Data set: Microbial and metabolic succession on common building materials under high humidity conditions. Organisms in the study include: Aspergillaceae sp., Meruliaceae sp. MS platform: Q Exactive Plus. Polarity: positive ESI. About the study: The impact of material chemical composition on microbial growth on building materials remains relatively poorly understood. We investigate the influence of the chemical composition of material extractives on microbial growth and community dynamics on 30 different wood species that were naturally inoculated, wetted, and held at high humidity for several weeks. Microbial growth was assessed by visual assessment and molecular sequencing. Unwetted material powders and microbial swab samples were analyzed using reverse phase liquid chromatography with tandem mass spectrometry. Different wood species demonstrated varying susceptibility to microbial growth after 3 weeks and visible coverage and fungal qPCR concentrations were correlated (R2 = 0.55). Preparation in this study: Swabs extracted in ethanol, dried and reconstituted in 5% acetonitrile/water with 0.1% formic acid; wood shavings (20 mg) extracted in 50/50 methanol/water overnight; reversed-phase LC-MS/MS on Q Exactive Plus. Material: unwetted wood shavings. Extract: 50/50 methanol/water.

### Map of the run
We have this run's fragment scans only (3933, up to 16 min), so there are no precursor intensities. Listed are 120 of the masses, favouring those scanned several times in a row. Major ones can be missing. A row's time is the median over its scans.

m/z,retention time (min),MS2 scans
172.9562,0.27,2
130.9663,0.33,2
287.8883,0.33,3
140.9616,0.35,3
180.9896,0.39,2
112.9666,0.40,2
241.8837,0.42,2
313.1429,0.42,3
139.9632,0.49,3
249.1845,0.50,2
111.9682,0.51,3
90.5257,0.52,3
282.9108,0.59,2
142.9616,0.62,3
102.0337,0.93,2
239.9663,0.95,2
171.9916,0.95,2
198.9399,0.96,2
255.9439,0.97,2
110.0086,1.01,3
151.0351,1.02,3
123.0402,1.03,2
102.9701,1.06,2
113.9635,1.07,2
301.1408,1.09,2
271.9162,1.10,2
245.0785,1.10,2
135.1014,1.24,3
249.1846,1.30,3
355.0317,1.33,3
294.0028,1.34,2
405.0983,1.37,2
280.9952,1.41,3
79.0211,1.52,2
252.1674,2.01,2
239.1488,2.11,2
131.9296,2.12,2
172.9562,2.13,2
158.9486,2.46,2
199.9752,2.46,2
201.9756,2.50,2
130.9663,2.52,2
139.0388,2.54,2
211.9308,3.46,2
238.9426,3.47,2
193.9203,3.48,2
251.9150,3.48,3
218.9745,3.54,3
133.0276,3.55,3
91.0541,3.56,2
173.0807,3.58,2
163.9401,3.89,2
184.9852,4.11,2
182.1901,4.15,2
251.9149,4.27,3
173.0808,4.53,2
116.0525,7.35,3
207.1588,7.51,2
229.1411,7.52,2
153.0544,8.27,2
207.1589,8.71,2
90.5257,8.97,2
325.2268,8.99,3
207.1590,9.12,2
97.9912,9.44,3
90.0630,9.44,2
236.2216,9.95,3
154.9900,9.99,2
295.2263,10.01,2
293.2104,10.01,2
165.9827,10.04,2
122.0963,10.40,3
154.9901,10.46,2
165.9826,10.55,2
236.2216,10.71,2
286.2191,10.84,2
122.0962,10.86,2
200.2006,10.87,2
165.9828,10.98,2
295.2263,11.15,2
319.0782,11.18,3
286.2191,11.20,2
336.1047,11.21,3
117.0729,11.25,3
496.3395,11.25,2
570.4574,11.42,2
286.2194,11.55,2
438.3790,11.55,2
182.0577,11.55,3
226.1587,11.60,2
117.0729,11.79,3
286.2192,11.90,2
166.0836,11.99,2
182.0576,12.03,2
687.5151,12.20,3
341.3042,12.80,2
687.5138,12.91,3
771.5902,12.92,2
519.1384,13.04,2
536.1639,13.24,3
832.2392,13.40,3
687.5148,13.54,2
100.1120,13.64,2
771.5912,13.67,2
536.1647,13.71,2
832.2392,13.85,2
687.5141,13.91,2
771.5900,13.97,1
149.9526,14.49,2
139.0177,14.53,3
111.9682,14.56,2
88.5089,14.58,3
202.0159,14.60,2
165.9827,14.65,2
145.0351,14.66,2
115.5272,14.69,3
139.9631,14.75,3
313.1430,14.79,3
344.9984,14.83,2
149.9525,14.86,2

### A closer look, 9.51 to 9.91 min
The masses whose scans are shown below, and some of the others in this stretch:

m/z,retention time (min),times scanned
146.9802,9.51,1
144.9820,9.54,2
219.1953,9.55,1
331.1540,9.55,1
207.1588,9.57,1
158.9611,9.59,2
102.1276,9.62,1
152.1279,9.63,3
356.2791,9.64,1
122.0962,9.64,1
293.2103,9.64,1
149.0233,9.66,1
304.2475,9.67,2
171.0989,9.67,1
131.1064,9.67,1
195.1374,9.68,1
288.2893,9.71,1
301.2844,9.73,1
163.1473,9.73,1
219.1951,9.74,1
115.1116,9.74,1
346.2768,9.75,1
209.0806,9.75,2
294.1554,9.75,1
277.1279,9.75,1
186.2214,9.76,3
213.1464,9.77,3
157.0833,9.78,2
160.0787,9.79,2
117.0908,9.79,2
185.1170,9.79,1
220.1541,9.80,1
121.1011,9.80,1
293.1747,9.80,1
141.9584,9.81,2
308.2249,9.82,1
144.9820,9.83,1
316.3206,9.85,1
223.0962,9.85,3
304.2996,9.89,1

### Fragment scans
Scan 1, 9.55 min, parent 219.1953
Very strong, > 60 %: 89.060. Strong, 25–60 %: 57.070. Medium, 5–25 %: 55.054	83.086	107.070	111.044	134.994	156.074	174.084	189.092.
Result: Likely formula C12H26O3 ([M+H]+, ion C12H27O3+). Class: Organooxygen compounds.

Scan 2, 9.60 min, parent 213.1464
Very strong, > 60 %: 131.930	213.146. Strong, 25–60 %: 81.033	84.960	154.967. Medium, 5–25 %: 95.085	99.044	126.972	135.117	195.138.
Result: Formula: undetermined. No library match.

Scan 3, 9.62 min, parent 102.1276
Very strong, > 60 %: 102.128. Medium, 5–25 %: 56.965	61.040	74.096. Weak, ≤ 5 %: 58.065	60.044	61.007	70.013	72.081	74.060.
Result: Mass differences fit C2H4 to 74.096. Ion formula C6H16N+; adduct and structure open.

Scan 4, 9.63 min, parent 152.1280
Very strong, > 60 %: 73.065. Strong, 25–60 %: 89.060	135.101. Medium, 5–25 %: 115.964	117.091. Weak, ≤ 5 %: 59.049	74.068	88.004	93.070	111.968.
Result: Mass differences fit NH3 to 135.101, H2O + NH3 to 117.091. [M+NH4]+ of C6H14O3; best candidate, uncertain: 2-(2-Ethoxyethoxy)ethanol, CCOCCOCCO. Class: Organooxygen compounds.
Ranked candidates for C6H14O3 [M+NH4]+:
- 2-(2-Ethoxyethoxy)ethanol, CCOCCOCCO 65%
- something else 35%

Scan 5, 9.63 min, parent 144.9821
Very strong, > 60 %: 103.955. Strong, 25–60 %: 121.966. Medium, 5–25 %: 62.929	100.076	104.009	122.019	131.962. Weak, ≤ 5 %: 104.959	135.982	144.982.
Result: Reads as inorganic or metal-containing ion.

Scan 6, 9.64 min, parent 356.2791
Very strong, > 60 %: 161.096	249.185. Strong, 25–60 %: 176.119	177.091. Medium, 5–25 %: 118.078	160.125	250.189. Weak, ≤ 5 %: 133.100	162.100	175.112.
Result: [M+NH4]+ of C20H34O4; best candidate, uncertain: 1,4-bis(2-tert-butylperoxypropan-2-yl)benzene, CC(C)(C)OOC(C)(C)c1ccc(C(C)(C)OOC(C)(C)C)cc1.
Ranked candidates for C20H34O4 [M+NH4]+:
- 1,4-bis(2-tert-butylperoxypropan-2-yl)benzene, CC(C)(C)OOC(C)(C)c1ccc(C(C)(C)OOC(C)(C)C)cc1 57%
- something else 43%

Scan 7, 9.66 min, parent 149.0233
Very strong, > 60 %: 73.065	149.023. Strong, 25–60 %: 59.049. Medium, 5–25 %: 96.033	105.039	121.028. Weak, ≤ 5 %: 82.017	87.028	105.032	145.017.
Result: Mass differences fit CO to 121.028. Tentative composition C8H5O3+. Possibly formed in the source. Much of the strong signal is not assigned to this ion.

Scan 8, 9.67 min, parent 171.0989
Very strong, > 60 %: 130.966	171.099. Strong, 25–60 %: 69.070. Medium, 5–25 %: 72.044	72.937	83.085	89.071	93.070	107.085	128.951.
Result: Ion formula C7H16NaO3+; adduct and structure open. Another ion of the same compound would help confirm this.

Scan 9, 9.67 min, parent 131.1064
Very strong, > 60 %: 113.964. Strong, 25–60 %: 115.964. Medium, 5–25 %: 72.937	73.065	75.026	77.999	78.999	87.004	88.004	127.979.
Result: Ion formula C7H15O2+; adduct and structure open. Another ion of the same compound would help confirm this. Much of the strong signal is not assigned to this ion.

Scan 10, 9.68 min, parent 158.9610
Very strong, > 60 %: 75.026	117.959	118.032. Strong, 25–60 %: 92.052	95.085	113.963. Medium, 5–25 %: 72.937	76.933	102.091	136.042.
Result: Reads as inorganic or metal-containing ion. A better scan would help confirm this.

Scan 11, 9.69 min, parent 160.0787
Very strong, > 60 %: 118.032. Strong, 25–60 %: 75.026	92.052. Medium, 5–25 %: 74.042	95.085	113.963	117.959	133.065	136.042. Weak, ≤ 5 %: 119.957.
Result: Mass differences fit C3H6 to 118.032. Tentative composition C7H14NOS+.

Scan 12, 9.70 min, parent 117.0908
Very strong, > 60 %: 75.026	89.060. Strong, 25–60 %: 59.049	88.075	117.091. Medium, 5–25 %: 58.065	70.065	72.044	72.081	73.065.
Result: Mass differences fit C2H4 to 89.060. Tentative composition C6H13O2+.

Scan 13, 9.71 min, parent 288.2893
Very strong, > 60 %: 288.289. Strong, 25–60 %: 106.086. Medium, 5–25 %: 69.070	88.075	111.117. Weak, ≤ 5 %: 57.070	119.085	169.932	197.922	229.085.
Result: Ion formula C17H38NO2+; adduct and structure open.

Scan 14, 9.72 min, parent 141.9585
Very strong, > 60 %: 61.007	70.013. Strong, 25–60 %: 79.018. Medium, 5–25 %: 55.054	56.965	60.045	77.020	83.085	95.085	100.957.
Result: Formula: undetermined. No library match.

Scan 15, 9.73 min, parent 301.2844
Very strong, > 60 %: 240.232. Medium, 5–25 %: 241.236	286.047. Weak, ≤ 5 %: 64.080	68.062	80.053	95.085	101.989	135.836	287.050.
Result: Tentatively lauramidopropyl dimethylamine oxide, CCCCCCCCCCCC(=O)NCCC[N+](C)(C)[O-] or a related isomer (C17H36N2O2, [M+H]+).

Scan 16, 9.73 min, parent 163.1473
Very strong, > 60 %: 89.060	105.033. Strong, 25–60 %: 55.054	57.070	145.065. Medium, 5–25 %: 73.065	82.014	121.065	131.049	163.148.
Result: Fragments with one fitting formula: 57.070 C4H9+, 55.054 C4H7+. Formula: undetermined. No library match.

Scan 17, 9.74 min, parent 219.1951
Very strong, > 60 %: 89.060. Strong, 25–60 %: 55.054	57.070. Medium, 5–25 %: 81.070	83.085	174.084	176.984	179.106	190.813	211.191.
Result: Likely formula C12H26O3 ([M+H]+, ion C12H27O3+). Class: Organooxygen compounds. A better scan would help confirm this.

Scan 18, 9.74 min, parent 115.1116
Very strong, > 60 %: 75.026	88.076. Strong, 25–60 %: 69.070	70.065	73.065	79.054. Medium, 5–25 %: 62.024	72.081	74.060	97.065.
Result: Mass differences fit C3H6 to 73.065, C2H6O to 69.070. Fragments with one fitting formula: 72.081 C4H10N+, 70.065 C4H8N+, 69.070 C5H9+. Formula: undetermined. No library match.

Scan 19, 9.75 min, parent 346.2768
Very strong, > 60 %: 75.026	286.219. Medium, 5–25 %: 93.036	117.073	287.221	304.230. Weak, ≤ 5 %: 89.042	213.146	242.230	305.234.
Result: Mass differences fit C3H6 to 304.230. Ranked ion formulas (unconfirmed): C19H40NO2S+ 0.21. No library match.

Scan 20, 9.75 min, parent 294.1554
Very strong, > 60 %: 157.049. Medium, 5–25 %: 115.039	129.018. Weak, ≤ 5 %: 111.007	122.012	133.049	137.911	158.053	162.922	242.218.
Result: [M+NH4]+ of C12H20O7, probably Triethyl citrate, CCOC(=O)CC(O)(CC(=O)OCC)C(=O)OCC. Class: Carboxylic acids and derivatives.
Ranked candidates for C12H20O7 [M+NH4]+:
- Triethyl citrate, CCOC(=O)CC(O)(CC(=O)OCC)C(=O)OCC 87%
- something else 13%

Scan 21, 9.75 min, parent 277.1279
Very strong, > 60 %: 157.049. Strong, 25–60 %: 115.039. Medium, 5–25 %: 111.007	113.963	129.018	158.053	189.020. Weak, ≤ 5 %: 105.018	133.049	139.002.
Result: [M+H]+ of C12H20O7, probably Triethyl citrate, CCOC(=O)CC(O)(CC(=O)OCC)C(=O)OCC. Class: Carboxylic acids and derivatives.
Ranked candidates for C12H20O7 [M+H]+:
- Triethyl citrate, CCOC(=O)CC(O)(CC(=O)OCC)C(=O)OCC 75%
- something else 25%

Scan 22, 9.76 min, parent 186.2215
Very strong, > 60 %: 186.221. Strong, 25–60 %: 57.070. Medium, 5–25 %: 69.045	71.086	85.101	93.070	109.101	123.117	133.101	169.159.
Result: Ion formula C12H28N+; adduct and structure open.

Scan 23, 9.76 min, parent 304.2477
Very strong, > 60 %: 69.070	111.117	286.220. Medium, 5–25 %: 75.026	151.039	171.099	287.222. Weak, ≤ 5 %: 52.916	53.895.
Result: Likely 2,2,4-Trimethyl-1,3-pentadienol diisobutyrate, CC(C)C(=O)OCC(C)(C)C(OC(=O)C(C)C)C(C)C or a close isomer (C16H30O4, [M+NH4]+). Class: Carboxylic acids and derivatives.
Ranked candidates for C16H30O4 [M+NH4]+:
- 2,2,4-Trimethyl-1,3-pentadienol diisobutyrate, CC(C)C(=O)OCC(C)(C)C(OC(=O)C(C)C)C(C)C 43%
- something else 57%

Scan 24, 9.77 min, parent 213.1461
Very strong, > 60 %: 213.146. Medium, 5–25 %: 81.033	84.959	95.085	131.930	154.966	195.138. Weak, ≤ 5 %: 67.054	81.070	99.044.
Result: Ion formula C10H22NaO3+; adduct and structure open. Another ion of the same compound would help confirm this.

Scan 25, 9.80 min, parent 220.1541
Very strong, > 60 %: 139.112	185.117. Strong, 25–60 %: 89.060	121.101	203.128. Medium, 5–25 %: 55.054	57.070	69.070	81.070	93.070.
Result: Likely formula C10H18O4 ([M+NH4]+, ion C10H22NO4+).
Ranked candidates for C10H18O4 [M+NH4]+:
- Sebacic acid, O=C(O)CCCCCCCCC(=O)O 10%
- something else 90%

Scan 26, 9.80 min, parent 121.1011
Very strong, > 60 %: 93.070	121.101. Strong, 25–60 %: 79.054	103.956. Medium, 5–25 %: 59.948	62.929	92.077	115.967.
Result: Mass differences fit C2H4 to 93.070, C3H6 to 79.054. Ion formula C9H13+; adduct and structure open. A better scan would help confirm this.
Ranked candidates for C9H14O [M+H-H2O]+:
- cyclonona-2,6-dien-1-ol, OC1C=CCCC=CCC1 5%
- nona-3,5,7-trien-2-ol, CC=CC=CC=CC(C)O 3%
- something else 92%

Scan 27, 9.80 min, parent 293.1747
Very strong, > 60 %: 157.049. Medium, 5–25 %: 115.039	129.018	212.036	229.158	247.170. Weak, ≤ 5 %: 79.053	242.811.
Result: Ion formula C17H25O4+; adduct and structure open.

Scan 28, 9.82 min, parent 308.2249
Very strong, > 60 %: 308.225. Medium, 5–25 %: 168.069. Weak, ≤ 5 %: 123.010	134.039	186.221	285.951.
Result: Likely formula C15H33NO3S ([M+H]+, ion C15H34NO3S+). Class: Organic sulfonic acids and derivatives.
Ranked candidates for C15H33NO3S [M+H]+:
- decyl-dimethyl-(3-sulfopropyl)azanium, CCCCCCCCCC[N+](C)(C)CCCS(=O)(=O)[O-] 48%
- something else 52%

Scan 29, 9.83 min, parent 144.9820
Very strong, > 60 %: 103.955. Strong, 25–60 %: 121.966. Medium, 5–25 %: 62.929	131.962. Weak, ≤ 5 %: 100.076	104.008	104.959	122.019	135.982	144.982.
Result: Reads as inorganic or metal-containing ion.

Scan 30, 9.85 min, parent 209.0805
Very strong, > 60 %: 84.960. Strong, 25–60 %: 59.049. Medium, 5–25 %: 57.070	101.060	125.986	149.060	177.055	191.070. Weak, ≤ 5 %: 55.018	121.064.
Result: Ion formula C11H13O4+; adduct and structure open. Much of the strong signal is not assigned to this ion.

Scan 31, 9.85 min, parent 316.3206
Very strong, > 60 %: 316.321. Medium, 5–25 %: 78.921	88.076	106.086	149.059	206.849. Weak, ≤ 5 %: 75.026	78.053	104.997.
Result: Tentative composition C19H42NO2+.

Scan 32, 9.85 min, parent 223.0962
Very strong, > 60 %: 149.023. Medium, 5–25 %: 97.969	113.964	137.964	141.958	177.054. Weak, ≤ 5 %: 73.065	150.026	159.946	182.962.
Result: [M+H]+ of C12H14O4; best candidate, uncertain: Diethyl phthalate, CCOC(=O)c1ccccc1C(=O)OCC. Class: Benzene and substituted derivatives.
Ranked candidates for C12H14O4 [M+H]+:
- Diethyl phthalate, CCOC(=O)c1ccccc1C(=O)OCC 63%
- something else 37%

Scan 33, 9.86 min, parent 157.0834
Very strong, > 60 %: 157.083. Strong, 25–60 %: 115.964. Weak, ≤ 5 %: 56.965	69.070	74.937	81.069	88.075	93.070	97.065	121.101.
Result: Tentative composition C6H14NaO3+. This spectrum alone may not be enough to confirm it.

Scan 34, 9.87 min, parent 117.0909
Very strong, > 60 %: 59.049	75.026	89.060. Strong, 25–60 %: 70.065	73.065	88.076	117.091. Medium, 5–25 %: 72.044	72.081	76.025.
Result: Possibly a dimer of the ion at 59.049. Mass differences fit C2H4 to 89.060. Fragments with one fitting formula: 89.060 C4H9O2+, 88.076 C4H10NO+, 72.081 C4H10N+, 70.065 C4H8N+, 59.049 C3H7O+. Formula: undetermined. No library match.

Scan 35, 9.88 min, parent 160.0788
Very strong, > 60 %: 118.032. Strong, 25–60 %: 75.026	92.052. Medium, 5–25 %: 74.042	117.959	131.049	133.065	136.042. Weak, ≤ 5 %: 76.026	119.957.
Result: Mass differences fit C3H6 to 118.032. Tentative composition C7H14NOS+.

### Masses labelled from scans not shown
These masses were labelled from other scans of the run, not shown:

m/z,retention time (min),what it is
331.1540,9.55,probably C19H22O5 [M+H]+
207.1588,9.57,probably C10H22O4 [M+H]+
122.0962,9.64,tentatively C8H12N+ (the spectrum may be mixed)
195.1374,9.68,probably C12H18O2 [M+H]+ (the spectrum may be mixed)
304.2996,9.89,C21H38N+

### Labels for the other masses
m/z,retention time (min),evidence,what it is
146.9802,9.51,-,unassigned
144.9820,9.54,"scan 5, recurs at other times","probably an inorganic or metal-containing ion (perhaps background, or a peak's tail)"
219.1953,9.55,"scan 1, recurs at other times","probably C12H26O3 [M+H]+ (perhaps background, or a peak's tail)"
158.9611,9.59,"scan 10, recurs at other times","probably an inorganic or metal-containing ion (perhaps background, or a peak's tail)"
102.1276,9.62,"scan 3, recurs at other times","probably C6H16N+ (perhaps background, or a peak's tail)"
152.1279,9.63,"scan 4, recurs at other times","tentatively 2-(2-Ethoxyethoxy)ethanol, C6H14O3 [M+NH4]+, usually a lab contaminant (perhaps background, or a peak's tail)"
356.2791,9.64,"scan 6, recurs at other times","tentatively 1,4-bis(2-tert-butylperoxypropan-2-yl)benzene, C20H34O4 [M+NH4]+, usually a lab contaminant (perhaps background, or a peak's tail)"
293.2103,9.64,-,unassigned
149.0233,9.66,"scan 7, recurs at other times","tentatively C8H5O3+ (the spectrum may be mixed) (perhaps background, or a peak's tail)"
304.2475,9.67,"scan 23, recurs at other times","likely 2,2,4-Trimethyl-1,3-pentadienol diisobutyrate or an isomer, C16H30O4 [M+NH4]+, usually a lab contaminant (perhaps background, or a peak's tail)"
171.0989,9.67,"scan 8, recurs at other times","probably C7H16NaO3+ (perhaps background, or a peak's tail)"
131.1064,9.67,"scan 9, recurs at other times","probably C7H15O2+ (the spectrum may be mixed) (perhaps background, or a peak's tail)"
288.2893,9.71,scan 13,C17H38NO2+
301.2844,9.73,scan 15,"tentatively lauramidopropyl dimethylamine oxide or an isomer, C17H36N2O2 [M+H]+, usually a lab contaminant"
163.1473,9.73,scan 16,unassigned
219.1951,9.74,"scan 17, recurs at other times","probably C12H26O3 [M+H]+ (perhaps background, or a peak's tail)"
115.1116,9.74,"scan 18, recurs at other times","unassigned (perhaps background, or a peak's tail)"
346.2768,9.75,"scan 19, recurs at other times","unassigned (perhaps background, or a peak's tail)"
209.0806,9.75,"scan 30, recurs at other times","probably C11H13O4+ (the spectrum may be mixed) (perhaps background, or a peak's tail)"
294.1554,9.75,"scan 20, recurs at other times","likely Triethyl citrate, C12H20O7 [M+NH4]+, usually a lab contaminant (perhaps background, or a peak's tail)"
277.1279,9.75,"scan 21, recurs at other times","likely Triethyl citrate, C12H20O7 [M+H]+, usually a lab contaminant (perhaps background, or a peak's tail)"
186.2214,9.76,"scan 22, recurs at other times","probably C12H28N+ (perhaps background, or a peak's tail)"
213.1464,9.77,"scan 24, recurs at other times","probably C10H22NaO3+ (perhaps background, or a peak's tail)"
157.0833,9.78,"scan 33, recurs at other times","tentatively C6H14NaO3+ (perhaps background, or a peak's tail)"
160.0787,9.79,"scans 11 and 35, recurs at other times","tentatively C7H14NOS+ (perhaps background, or a peak's tail)"
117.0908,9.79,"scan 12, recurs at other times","tentatively C6H13O2+ (perhaps background, or a peak's tail)"
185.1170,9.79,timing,probably [M+H-H2O]+ of the molecule that gives 220.1541 (C10H18O4)
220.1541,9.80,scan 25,probably C10H18O4 [M+NH4]+
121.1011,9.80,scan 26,probably C9H13+
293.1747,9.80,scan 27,C17H25O4+
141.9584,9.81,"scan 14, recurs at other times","unassigned (perhaps background, or a peak's tail)"
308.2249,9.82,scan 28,probably C15H33NO3S [M+H]+
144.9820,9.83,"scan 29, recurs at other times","probably an inorganic or metal-containing ion (perhaps background, or a peak's tail)"
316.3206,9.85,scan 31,tentatively C19H42NO2+
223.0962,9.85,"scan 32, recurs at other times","tentatively Diethyl phthalate, C12H14O4 [M+H]+, usually a lab contaminant (perhaps background, or a peak's tail)"

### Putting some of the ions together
- At 9.80 min, 2 masses probably come from one molecule, C10H18O4: 220.1541 [M+NH4]+ and 185.1170 [M+H-H2O]+.